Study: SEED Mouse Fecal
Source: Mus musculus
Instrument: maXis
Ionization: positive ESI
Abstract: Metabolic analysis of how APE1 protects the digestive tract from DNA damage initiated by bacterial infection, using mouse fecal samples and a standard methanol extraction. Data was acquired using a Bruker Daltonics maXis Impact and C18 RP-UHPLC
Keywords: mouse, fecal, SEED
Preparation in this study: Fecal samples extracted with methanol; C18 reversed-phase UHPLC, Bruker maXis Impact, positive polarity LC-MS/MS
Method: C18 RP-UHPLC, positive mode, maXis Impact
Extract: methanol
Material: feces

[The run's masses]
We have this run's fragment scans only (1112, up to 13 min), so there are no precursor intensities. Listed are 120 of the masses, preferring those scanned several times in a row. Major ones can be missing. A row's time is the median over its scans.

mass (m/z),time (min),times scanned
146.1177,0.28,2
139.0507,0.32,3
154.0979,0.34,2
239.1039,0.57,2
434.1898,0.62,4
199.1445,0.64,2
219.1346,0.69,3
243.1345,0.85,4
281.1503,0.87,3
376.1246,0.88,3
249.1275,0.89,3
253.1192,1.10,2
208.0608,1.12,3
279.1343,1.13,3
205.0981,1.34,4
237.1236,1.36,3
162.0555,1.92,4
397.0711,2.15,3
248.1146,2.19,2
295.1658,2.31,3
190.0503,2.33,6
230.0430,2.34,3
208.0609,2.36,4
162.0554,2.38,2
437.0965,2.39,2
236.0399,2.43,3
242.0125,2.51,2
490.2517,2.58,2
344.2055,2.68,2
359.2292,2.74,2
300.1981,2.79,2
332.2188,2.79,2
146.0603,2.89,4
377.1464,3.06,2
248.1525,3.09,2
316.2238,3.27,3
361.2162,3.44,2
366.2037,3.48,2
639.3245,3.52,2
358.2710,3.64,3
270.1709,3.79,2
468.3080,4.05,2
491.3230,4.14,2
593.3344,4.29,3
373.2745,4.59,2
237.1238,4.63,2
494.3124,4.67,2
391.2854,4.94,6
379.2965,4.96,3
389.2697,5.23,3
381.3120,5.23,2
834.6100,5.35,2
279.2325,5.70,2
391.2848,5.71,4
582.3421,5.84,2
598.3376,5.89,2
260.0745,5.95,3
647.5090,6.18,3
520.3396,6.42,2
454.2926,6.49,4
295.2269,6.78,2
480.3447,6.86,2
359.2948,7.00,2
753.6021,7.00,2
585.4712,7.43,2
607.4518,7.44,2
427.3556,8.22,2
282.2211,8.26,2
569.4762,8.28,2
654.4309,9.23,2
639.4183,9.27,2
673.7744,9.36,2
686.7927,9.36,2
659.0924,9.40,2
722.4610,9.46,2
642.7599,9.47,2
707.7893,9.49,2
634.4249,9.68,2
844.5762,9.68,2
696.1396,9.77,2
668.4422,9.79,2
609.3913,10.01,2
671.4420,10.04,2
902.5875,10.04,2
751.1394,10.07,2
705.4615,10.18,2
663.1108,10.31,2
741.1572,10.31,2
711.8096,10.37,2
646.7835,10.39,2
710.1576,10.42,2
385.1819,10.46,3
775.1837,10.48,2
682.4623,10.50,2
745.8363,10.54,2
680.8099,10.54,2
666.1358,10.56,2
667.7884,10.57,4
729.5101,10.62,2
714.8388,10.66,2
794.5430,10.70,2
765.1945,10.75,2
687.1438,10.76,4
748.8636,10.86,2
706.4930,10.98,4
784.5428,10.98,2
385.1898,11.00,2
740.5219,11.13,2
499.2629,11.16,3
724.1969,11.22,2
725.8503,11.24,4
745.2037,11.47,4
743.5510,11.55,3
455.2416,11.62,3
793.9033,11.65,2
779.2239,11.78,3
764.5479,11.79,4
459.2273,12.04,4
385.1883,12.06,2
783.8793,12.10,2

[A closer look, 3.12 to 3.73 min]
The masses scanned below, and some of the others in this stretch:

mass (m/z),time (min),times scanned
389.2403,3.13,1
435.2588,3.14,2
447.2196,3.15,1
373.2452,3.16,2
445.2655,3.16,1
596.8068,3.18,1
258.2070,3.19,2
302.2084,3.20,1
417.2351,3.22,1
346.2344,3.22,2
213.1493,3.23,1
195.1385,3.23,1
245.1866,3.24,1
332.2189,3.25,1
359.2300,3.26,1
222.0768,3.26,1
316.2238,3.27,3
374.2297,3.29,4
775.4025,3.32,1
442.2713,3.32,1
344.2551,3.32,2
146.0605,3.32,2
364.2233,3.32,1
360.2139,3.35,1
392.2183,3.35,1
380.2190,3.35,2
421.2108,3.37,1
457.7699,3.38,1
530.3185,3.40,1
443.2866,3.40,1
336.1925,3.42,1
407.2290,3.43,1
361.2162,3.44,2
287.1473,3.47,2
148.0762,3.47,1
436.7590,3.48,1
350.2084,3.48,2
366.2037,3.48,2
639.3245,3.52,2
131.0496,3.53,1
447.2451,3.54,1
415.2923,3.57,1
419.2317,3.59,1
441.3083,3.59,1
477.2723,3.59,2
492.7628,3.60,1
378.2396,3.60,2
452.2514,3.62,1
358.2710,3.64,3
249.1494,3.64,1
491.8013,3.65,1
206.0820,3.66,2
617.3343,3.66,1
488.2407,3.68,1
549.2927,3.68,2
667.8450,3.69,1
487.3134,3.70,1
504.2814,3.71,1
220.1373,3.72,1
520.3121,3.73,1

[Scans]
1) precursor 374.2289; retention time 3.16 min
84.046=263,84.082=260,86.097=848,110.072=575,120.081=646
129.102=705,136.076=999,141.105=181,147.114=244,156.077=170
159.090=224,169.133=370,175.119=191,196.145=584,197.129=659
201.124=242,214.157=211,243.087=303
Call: Best ion formula, uncertain: C17H32N3O6+.
Assigned peaks: 84.082 C5H10N+ | 86.097 C5H12N+ | 110.072 C5H8N3+ | 120.081 C8H10N+ | 129.102 C6H13N2O+ | 136.076 C8H10NO+ | 147.114 C6H15N2O2+ | 156.077 C6H10N3O2+ | 196.145 C10H18N3O+ | 197.129 C10H17N2O2+ | 201.124 C9H17N2O3+ | 243.087 C11H15O6+

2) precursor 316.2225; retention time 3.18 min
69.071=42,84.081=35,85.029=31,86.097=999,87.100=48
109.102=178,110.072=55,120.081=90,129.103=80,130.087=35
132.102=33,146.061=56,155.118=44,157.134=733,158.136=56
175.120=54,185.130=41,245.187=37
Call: Best ion formula, uncertain: C15H30N3O4+.
Assigned peaks: 69.071 C5H9+ | 86.097 C5H12N+ | 109.102 C8H13+ | 110.072 C5H8N3+ | 120.081 C8H10N+ | 129.103 C6H13N2O+ | 146.061 C9H8NO+ | 155.118 C8H15N2O+ | 157.134 C8H17N2O+

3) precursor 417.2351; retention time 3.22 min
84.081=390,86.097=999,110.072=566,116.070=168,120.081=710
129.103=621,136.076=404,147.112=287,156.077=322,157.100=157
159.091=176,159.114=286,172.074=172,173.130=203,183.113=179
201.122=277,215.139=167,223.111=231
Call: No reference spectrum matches. Formula: undetermined. Fragments with one fitting formula: 147.112 C6H15N2O2+, 129.103 C6H13N2O+, 120.081 C8H10N+, 116.070 C5H10NO2+, 86.097 C5H12N+, 84.081 C5H10N+.

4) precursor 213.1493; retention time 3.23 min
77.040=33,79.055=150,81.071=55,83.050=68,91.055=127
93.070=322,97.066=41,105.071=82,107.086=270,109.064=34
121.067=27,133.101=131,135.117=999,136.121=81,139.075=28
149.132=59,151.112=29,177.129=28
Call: Ion formula C12H21O3+; adduct and structure open. A better scan would help confirm this.
Assigned peaks: 79.055 C6H7+ | 81.071 C6H9+ | 83.050 C5H7O+ | 91.055 C7H7+ | 93.070 C7H9+ | 97.066 C6H9O+ | 105.071 C8H9+ | 107.086 C8H11+ | 133.101 C10H13+ | 135.117 C10H15+ (C2H6O3 lost) | 149.132 C11H17+ (CH2O2 + H2O lost)
Structure candidates for C12H20O3 [M+H]+, most likely first: Dihydrojasmonic Acid, CCCCCC1C(=O)CCC1CC(=O)O: 0.17 | not listed: 0.83

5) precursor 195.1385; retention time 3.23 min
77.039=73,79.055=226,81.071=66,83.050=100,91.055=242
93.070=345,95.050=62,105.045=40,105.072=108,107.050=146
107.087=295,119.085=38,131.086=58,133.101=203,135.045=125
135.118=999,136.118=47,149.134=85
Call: Ion formula C12H19O2+; adduct and structure open.
Assigned peaks: 77.039 C6H5+ | 79.055 C6H7+ | 81.071 C6H9+ | 83.050 C5H7O+ | 91.055 C7H7+ | 93.070 C7H9+ | 95.050 C6H7O+ | 107.050 C7H7O+ (C5H12O lost) | 131.086 C10H11+ | 133.101 C10H13+ (C2H6O2 lost) | 135.118 C10H15+ (C2H4O2 lost) | 149.134 C11H17+ (CH2O2 lost)

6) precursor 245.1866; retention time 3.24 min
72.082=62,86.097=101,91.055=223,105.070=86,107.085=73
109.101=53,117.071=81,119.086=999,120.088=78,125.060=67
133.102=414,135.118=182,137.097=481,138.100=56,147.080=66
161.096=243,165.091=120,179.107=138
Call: Ion C12H25N2O3+, likely [M+H]+ of C12H24N2O3; structure open. Class: Carboxylic acids and derivatives. A better scan would help confirm this.
Assigned peaks: 86.097 C5H12N+ | 91.055 C7H7+ | 105.070 C8H9+ | 107.085 C8H11+ | 109.101 C8H13+ | 117.071 C9H9+ | 119.086 C9H11+ | 125.060 C7H9O2+ | 133.102 C10H13+ | 135.118 C10H15+ | 137.097 C9H13O+

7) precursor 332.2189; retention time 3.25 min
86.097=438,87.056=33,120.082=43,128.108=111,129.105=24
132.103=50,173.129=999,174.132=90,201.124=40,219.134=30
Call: Ion C15H30N3O5+, likely [M+H]+ of C15H29N3O5; structure open. Class: Carboxylic acids and derivatives.
Assigned peaks: 86.097 C5H12N+ | 120.082 C8H10N+ | 128.108 C7H14NO+ | 132.103 C6H14NO2+ | 173.129 C8H17N2O2+ | 201.124 C9H17N2O3+
Structure candidates for C15H29N3O5 [M+H]+, most likely first: Ser-Ile-Ile, CCC(C)C(NC(=O)C(NC(=O)C(N)CO)C(C)CC)C(=O)O: 0.16 | Ser-Ile-Leu, CCC(C)C(NC(=O)C(N)CO)C(=O)NC(CC(C)C)C(=O)O: 0.10 | Ser-Leu-Leu, CC(C)CC(NC(=O)C(CC(C)C)NC(=O)C(N)CO)C(=O)O: 0.04 | Ser-Leu-Ile, CCC(C)C(NC(=O)C(CC(C)C)NC(=O)C(N)CO)C(=O)O: 0.04 | not listed: 0.66

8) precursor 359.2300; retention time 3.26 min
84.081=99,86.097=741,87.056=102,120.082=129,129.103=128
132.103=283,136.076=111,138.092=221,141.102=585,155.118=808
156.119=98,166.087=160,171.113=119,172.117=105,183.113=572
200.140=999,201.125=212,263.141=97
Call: Ion C16H31N4O5+, likely [M+H]+ of C16H30N4O5; structure open. Class: Polypeptides.
Assigned peaks: 84.081 C5H10N+ | 86.097 C5H12N+ | 87.056 C3H7N2O+ | 120.082 C8H10N+ | 129.103 C6H13N2O+ | 132.103 C6H14NO2+ | 136.076 C8H10NO+ | 138.092 C8H12NO+ | 141.102 C7H13N2O+ | 155.118 C8H15N2O+ | 166.087 C9H12NO2+ | 171.113 C8H15N2O2+ | 183.113 C9H15N2O2+ | 200.140 C9H18N3O2+ | 201.125 C9H17N2O3+ | 263.141 C14H19N2O3+

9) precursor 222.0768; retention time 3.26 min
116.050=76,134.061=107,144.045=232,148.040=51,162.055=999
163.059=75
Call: Ion C11H12NO4+, likely [M+H]+ of C11H11NO4; structure open. Class: Indoles and derivatives.
Assigned peaks: 116.050 C8H6N+ | 134.061 C8H8NO+ (C3H4O3 lost) | 144.045 C9H6NO+ (C2H6O3 lost) | 148.040 C8H6NO2+ (C3H6O2 lost) | 162.055 C9H8NO2+ (C2H4O2 lost)
Structure candidates for C11H11NO4 [M+H]+, most likely first: Methyl 5-hydroxyoxindole-3-acetate, COC(=O)CC1C(=O)Nc2ccc(O)cc21: 0.11 | 3,5-dihydroxy-3-(2-oxopropyl)-1H-indol-2-one, CC(=O)CC1(O)C(=O)Nc2ccc(O)cc21: 0.05 | not listed: 0.84

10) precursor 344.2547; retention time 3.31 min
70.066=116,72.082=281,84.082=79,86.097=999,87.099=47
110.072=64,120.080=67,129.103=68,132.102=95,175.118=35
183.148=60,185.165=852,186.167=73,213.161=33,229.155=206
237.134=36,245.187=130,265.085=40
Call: Ion C17H34N3O4+, likely [M+H]+ of C17H33N3O4; structure open.
Assigned peaks: 70.066 C4H8N+ | 72.082 C4H10N+ | 86.097 C5H12N+ | 110.072 C5H8N3+ | 129.103 C6H13N2O+ | 132.102 C6H14NO2+ | 185.165 C10H21N2O+ | 229.155 C11H21N2O3+ | 245.187 C12H25N2O3+ (C5H9NO lost)

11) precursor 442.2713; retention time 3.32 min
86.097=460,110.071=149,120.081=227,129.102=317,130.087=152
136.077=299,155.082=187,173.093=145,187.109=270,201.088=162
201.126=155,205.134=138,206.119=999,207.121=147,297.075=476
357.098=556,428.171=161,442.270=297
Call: Ion C25H36N3O4+, likely [M+H]+ of C25H35N3O4; structure open. Class: Phenols. A better scan would help confirm this.
Assigned peaks: 86.097 C5H12N+ | 110.071 C5H8N3+ | 120.081 C8H10N+ | 129.102 C6H13N2O+ | 130.087 C6H12NO2+ | 136.077 C8H10NO+ | 155.082 C7H11N2O2+ | 173.093 C7H13N2O3+ | 187.109 C8H15N2O3+ | 201.088 C8H13N2O4+ | 201.126 C12H15N3+• | 205.134 C12H17N2O+ | 206.119 C12H16NO2+ | 442.270 precursor
Structure candidates for C25H35N3O4 [M+H]+, most likely first: NCCCCN(CCCNC(=O)CCc1ccc(O)cc1)C(=O)CCc1ccc(O)cc1 (in silico): 0.13 | O=C(CCc1ccc(O)cc1)NCCCCNCCCNC(=O)CCc1ccc(O)cc1 (in silico): 0.05 | not listed: 0.82

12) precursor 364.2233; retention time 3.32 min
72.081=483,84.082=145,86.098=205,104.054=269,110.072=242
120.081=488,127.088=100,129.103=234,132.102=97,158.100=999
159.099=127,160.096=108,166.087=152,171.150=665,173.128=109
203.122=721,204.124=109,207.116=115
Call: Ion C19H30N3O4+, likely [M+H]+ of C19H29N3O4; structure open.

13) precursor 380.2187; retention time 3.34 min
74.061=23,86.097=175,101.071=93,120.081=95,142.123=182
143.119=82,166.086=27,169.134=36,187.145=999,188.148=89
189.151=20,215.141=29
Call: Ion C19H30N3O5+, likely [M+H]+ of C19H29N3O5; structure open. Class: Polypeptides.
Assigned peaks: 86.097 C5H12N+ | 101.071 C4H9N2O+ | 120.081 C8H10N+ | 142.123 C8H16NO+ | 187.145 C9H19N2O2+
Structure candidates for C19H29N3O5 [M+H]+, most likely first: Thr-Ile-Phe, CCC(C)C(NC(=O)C(N)C(C)O)C(=O)NC(Cc1ccccc1)C(=O)O: 0.44 | Thr-Leu-Phe, CC(C)CC(NC(=O)C(N)C(C)O)C(=O)NC(Cc1ccccc1)C(=O)O: 0.07 | not listed: 0.49

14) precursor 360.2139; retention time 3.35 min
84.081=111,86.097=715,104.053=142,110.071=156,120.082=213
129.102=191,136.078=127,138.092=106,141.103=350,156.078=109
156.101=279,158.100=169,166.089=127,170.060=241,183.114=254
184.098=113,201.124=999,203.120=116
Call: Ion C16H30N3O6+, likely [M+H]+ of C16H29N3O6; structure open. Class: Polypeptides.
Assigned peaks: 84.081 C5H10N+ | 86.097 C5H12N+ | 110.071 C5H8N3+ | 120.082 C8H10N+ | 129.102 C6H13N2O+ | 138.092 C8H12NO+ | 141.103 C7H13N2O+ | 156.078 C6H10N3O2+ | 156.101 C8H14NO2+ | 170.060 C11H8NO+ | 183.114 C9H15N2O2+ | 184.098 C9H14NO3+ | 201.124 C9H17N2O3+

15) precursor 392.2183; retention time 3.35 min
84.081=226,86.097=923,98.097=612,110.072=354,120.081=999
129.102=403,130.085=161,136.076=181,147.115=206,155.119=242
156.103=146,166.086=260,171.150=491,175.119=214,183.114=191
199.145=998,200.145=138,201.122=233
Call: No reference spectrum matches. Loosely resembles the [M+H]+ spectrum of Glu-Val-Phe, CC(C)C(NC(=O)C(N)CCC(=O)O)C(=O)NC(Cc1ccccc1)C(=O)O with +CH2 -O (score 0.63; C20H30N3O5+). Formula: undetermined. Fragments with one fitting formula: 156.103 C8H14NO2+, 155.119 C8H15N2O+, 120.081 C8H10N+, 98.097 C6H12N+, 86.097 C5H12N+, 84.081 C5H10N+.

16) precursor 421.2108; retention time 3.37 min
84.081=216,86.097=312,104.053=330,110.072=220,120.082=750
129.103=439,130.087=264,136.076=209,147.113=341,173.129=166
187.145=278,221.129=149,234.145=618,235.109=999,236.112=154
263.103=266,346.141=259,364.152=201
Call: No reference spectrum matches. Formula: undetermined. Fragments with one fitting formula: 130.087 C6H12NO2+, 129.103 C6H13N2O+, 120.082 C8H10N+, 86.097 C5H12N+, 84.081 C5H10N+.

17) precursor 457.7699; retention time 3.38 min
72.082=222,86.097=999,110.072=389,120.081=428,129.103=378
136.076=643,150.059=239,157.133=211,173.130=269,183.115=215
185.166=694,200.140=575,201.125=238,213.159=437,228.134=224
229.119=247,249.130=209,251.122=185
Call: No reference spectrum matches. Formula: undetermined. Fragments with one fitting formula: 120.081 C8H10N+, 86.097 C5H12N+, 72.082 C4H10N+.

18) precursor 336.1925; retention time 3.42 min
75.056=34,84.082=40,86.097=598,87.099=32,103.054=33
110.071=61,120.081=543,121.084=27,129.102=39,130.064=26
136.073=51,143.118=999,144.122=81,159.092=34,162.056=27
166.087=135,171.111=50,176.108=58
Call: Ion C17H26N3O4+, likely [M+H]+ of C17H25N3O4; structure open.
Assigned peaks: 84.082 C5H10N+ | 86.097 C5H12N+ | 110.071 C5H8N3+ | 120.081 C8H10N+ | 143.118 C7H15N2O+ | 166.087 C9H12NO2+ | 176.108 C11H14NO+
Structure candidates for C17H25N3O4 [M+H]+, most likely first: Gly-Leu-Phe, CC(C)CC(NC(=O)CN)C(=O)NC(Cc1ccccc1)C(=O)O: 0.20 | Leu-Gly-Phe, CC(C)CC(N)C(=O)NCC(=O)NC(Cc1ccccc1)C(=O)O: 0.05 | Val-Ala-Phe, CC(NC(=O)C(N)C(C)C)C(=O)NC(Cc1ccccc1)C(=O)O: 0.04 | not listed: 0.71

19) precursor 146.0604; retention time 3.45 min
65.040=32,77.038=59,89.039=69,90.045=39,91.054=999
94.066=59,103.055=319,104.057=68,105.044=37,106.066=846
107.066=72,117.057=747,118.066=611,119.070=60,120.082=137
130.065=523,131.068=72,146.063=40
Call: Ion formula C9H8NO+; adduct and structure open.
Assigned peaks: 77.038 C6H5+ (C3H3NO lost) | 89.039 C7H5+ (C2H3NO lost) | 91.054 C7H7+ (C2HNO lost) | 103.055 C8H7+ (HNCO lost) | 117.057 C8H7N+• | 118.066 C8H8N+ (CO lost)

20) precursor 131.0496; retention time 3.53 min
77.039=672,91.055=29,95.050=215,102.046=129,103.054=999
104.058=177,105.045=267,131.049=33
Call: Ion formula C9H7O+; adduct and structure open.
Assigned peaks: 77.039 C6H5+ (C3H2O lost) | 102.046 C8H6+• | 103.054 C8H7+ (CO lost) | 131.049 precursor

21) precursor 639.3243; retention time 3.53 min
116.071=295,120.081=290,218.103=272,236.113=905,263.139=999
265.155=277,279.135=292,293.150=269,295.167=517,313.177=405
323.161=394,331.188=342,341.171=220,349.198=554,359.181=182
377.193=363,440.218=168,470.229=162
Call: Ion C30H47N4O11+, likely [M+H]+ of C30H46N4O11; structure open. Class: Carboxylic acids and derivatives.
Assigned peaks: 116.071 C5H10NO2+ | 120.081 C8H10N+ | 218.103 C9H16NO5+ | 236.113 C9H18NO6+ | 263.139 C14H19N2O3+ | 265.155 C14H21N2O3+ | 279.135 C14H19N2O4+ | 293.150 C15H21N2O4+ | 295.167 C15H23N2O4+ | 313.177 C15H25N2O5+ | 323.161 C16H23N2O5+ | 331.188 C15H27N2O6+ | 341.171 C16H25N2O6+ | 349.198 C15H29N2O7+ | 359.181 C16H27N2O7+ | 377.193 C16H29N2O8+
Structure candidates for C30H46N4O11 [M+H]+, most likely first: CC(C)CC(NC(=O)C(NCC(=O)C(O)C(O)C(O)CO)C(C)O)C(=O)NC(Cc1ccccc1)C(=O)N1CCCC1C(=O)O (in silico): 0.09 | CCC(C)C(NC(=O)C(NCC(=O)C(O)C(O)C(O)CO)C(C)O)C(=O)NC(Cc1ccccc1)C(=O)N1CCCC1C(=O)O (in silico): 0.09 | not listed: 0.82

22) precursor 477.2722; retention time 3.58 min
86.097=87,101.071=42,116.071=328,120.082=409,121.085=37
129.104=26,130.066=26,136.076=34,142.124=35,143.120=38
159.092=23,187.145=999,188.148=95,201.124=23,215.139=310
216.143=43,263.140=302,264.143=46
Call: Ion C24H37N4O6+, likely [M+H]+ of C24H36N4O6; structure open. Class: Polypeptides.
Assigned peaks: 86.097 C5H12N+ | 101.071 C4H9N2O+ | 116.071 C5H10NO2+ | 120.082 C8H10N+ | 187.145 C9H19N2O2+ | 215.139 C10H19N2O3+ | 263.140 C14H19N2O3+
Structure candidates for C24H36N4O6 [M+H]+, most likely first: CCC(C)C(NC(=O)C(N)C(C)O)C(=O)NC(Cc1ccccc1)C(=O)N1CCCC1C(=O)O (in silico): 0.13 | CC(C)CC(NC(=O)C(N)C(C)O)C(=O)NC(Cc1ccccc1)C(=O)N1CCCC1C(=O)O (in silico): 0.08 | not listed: 0.79

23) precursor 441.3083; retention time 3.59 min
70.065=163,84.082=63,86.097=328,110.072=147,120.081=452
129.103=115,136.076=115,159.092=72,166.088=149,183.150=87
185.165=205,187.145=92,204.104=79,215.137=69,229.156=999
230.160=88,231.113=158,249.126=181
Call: Ion C22H41N4O5+, likely [M+H]+ of C22H40N4O5; structure open.
Assigned peaks: 70.065 C4H8N+ | 86.097 C5H12N+ | 110.072 C5H8N3+ | 120.081 C8H10N+ | 129.103 C6H13N2O+ | 136.076 C8H10NO+ | 159.092 C10H11N2+ | 183.150 C10H19N2O+ | 185.165 C10H21N2O+ | 187.145 C9H19N2O2+ | 229.156 C11H21N2O3+ | 231.113 C13H15N2O2+

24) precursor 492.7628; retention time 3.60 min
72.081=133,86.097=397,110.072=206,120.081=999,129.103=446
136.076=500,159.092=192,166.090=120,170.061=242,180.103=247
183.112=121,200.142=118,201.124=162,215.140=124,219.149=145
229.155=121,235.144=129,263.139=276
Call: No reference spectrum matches. Formula: undetermined. Fragments with one fitting formula: 159.092 C10H11N2+, 129.103 C6H13N2O+, 120.081 C8H10N+, 86.097 C5H12N+, 72.081 C4H10N+.

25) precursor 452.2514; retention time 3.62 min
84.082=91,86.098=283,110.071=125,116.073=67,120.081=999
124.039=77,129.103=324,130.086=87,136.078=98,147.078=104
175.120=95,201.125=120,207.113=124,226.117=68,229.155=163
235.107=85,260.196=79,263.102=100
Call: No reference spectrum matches. Formula: undetermined. Fragments with one fitting formula: 129.103 C6H13N2O+, 120.081 C8H10N+, 86.098 C5H12N+, 84.082 C5H10N+.

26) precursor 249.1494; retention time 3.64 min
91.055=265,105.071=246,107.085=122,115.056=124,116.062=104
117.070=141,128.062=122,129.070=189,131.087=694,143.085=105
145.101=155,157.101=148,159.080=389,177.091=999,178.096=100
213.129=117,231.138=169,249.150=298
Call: Ion C15H21O3+, likely [M+H]+ of C15H20O3; structure open.
Assigned peaks: 91.055 C7H7+ | 107.085 C8H11+ | 116.062 C9H8+• | 117.070 C9H9+ | 128.062 C10H8+• | 129.070 C10H9+ | 131.087 C10H11+ | 143.085 C11H11+ | 145.101 C11H13+ | 157.101 C12H13+ (C3H8O3 lost) | 159.080 C11H11O+ (C4H10O2 lost) | 177.091 C11H13O2+ (C4H8O lost) | 213.129 C15H17O+ (2 H2O lost) | 231.138 C15H19O2+ (H2O lost) | 249.150 precursor

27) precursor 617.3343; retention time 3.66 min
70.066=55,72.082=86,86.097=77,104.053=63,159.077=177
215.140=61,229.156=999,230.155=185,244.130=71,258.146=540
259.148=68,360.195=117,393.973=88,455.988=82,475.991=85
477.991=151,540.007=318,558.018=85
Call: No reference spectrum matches. Formula: undetermined. Fragments with one fitting formula: 86.097 C5H12N+, 72.082 C4H10N+, 70.066 C4H8N+.

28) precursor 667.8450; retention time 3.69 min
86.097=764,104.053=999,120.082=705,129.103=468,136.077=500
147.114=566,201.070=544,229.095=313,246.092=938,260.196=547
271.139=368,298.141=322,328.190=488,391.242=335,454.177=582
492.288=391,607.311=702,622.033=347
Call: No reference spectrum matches. Formula: undetermined. Fragments with one fitting formula: 136.077 C8H10NO+, 120.082 C8H10N+, 86.097 C5H12N+.

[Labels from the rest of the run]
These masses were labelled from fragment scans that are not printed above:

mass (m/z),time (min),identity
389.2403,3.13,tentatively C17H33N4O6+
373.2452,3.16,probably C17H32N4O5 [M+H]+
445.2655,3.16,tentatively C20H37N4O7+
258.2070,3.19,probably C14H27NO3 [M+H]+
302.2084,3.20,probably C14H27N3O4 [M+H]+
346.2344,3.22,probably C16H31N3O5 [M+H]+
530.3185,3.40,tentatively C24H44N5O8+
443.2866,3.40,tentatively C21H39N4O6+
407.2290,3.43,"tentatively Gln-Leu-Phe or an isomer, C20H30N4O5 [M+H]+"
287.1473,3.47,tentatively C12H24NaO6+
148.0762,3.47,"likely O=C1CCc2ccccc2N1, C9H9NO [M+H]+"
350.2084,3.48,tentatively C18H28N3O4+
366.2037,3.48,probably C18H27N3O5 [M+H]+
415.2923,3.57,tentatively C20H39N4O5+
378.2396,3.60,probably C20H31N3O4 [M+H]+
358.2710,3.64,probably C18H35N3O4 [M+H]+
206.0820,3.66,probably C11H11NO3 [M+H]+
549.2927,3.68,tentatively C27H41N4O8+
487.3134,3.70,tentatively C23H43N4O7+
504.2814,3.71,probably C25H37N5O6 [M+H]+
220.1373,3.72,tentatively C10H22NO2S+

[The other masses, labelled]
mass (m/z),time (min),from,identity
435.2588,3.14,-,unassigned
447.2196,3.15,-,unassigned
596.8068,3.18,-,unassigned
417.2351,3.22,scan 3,unassigned
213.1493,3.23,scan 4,probably C12H21O3+
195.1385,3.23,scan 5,C12H19O2+
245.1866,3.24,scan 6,probably C12H24N2O3 [M+H]+
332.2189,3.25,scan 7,probably C15H29N3O5 [M+H]+
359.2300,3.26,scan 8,probably C16H30N4O5 [M+H]+
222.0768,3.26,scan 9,probably C11H11NO4 [M+H]+
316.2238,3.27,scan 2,tentatively C15H30N3O4+
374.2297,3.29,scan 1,tentatively C17H32N3O6+
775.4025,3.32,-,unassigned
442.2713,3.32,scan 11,probably C25H35N3O4 [M+H]+
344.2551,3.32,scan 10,probably C17H33N3O4 [M+H]+
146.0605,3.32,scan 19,C9H8NO+
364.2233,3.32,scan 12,probably C19H29N3O4 [M+H]+
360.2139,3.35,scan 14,probably C16H29N3O6 [M+H]+
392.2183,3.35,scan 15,unassigned
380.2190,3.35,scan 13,probably C19H29N3O5 [M+H]+
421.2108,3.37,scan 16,unassigned
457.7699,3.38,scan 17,unassigned
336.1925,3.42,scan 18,probably C17H25N3O4 [M+H]+
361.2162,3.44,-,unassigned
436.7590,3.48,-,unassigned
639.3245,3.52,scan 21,probably C30H46N4O11 [M+H]+
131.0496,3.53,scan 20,C9H7O+
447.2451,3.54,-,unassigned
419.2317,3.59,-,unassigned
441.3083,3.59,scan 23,probably C22H40N4O5 [M+H]+
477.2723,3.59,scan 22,probably C24H36N4O6 [M+H]+
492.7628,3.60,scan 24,unassigned
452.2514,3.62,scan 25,unassigned
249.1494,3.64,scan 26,probably C15H20O3 [M+H]+
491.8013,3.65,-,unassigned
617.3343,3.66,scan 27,unassigned
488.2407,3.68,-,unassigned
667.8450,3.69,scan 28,unassigned
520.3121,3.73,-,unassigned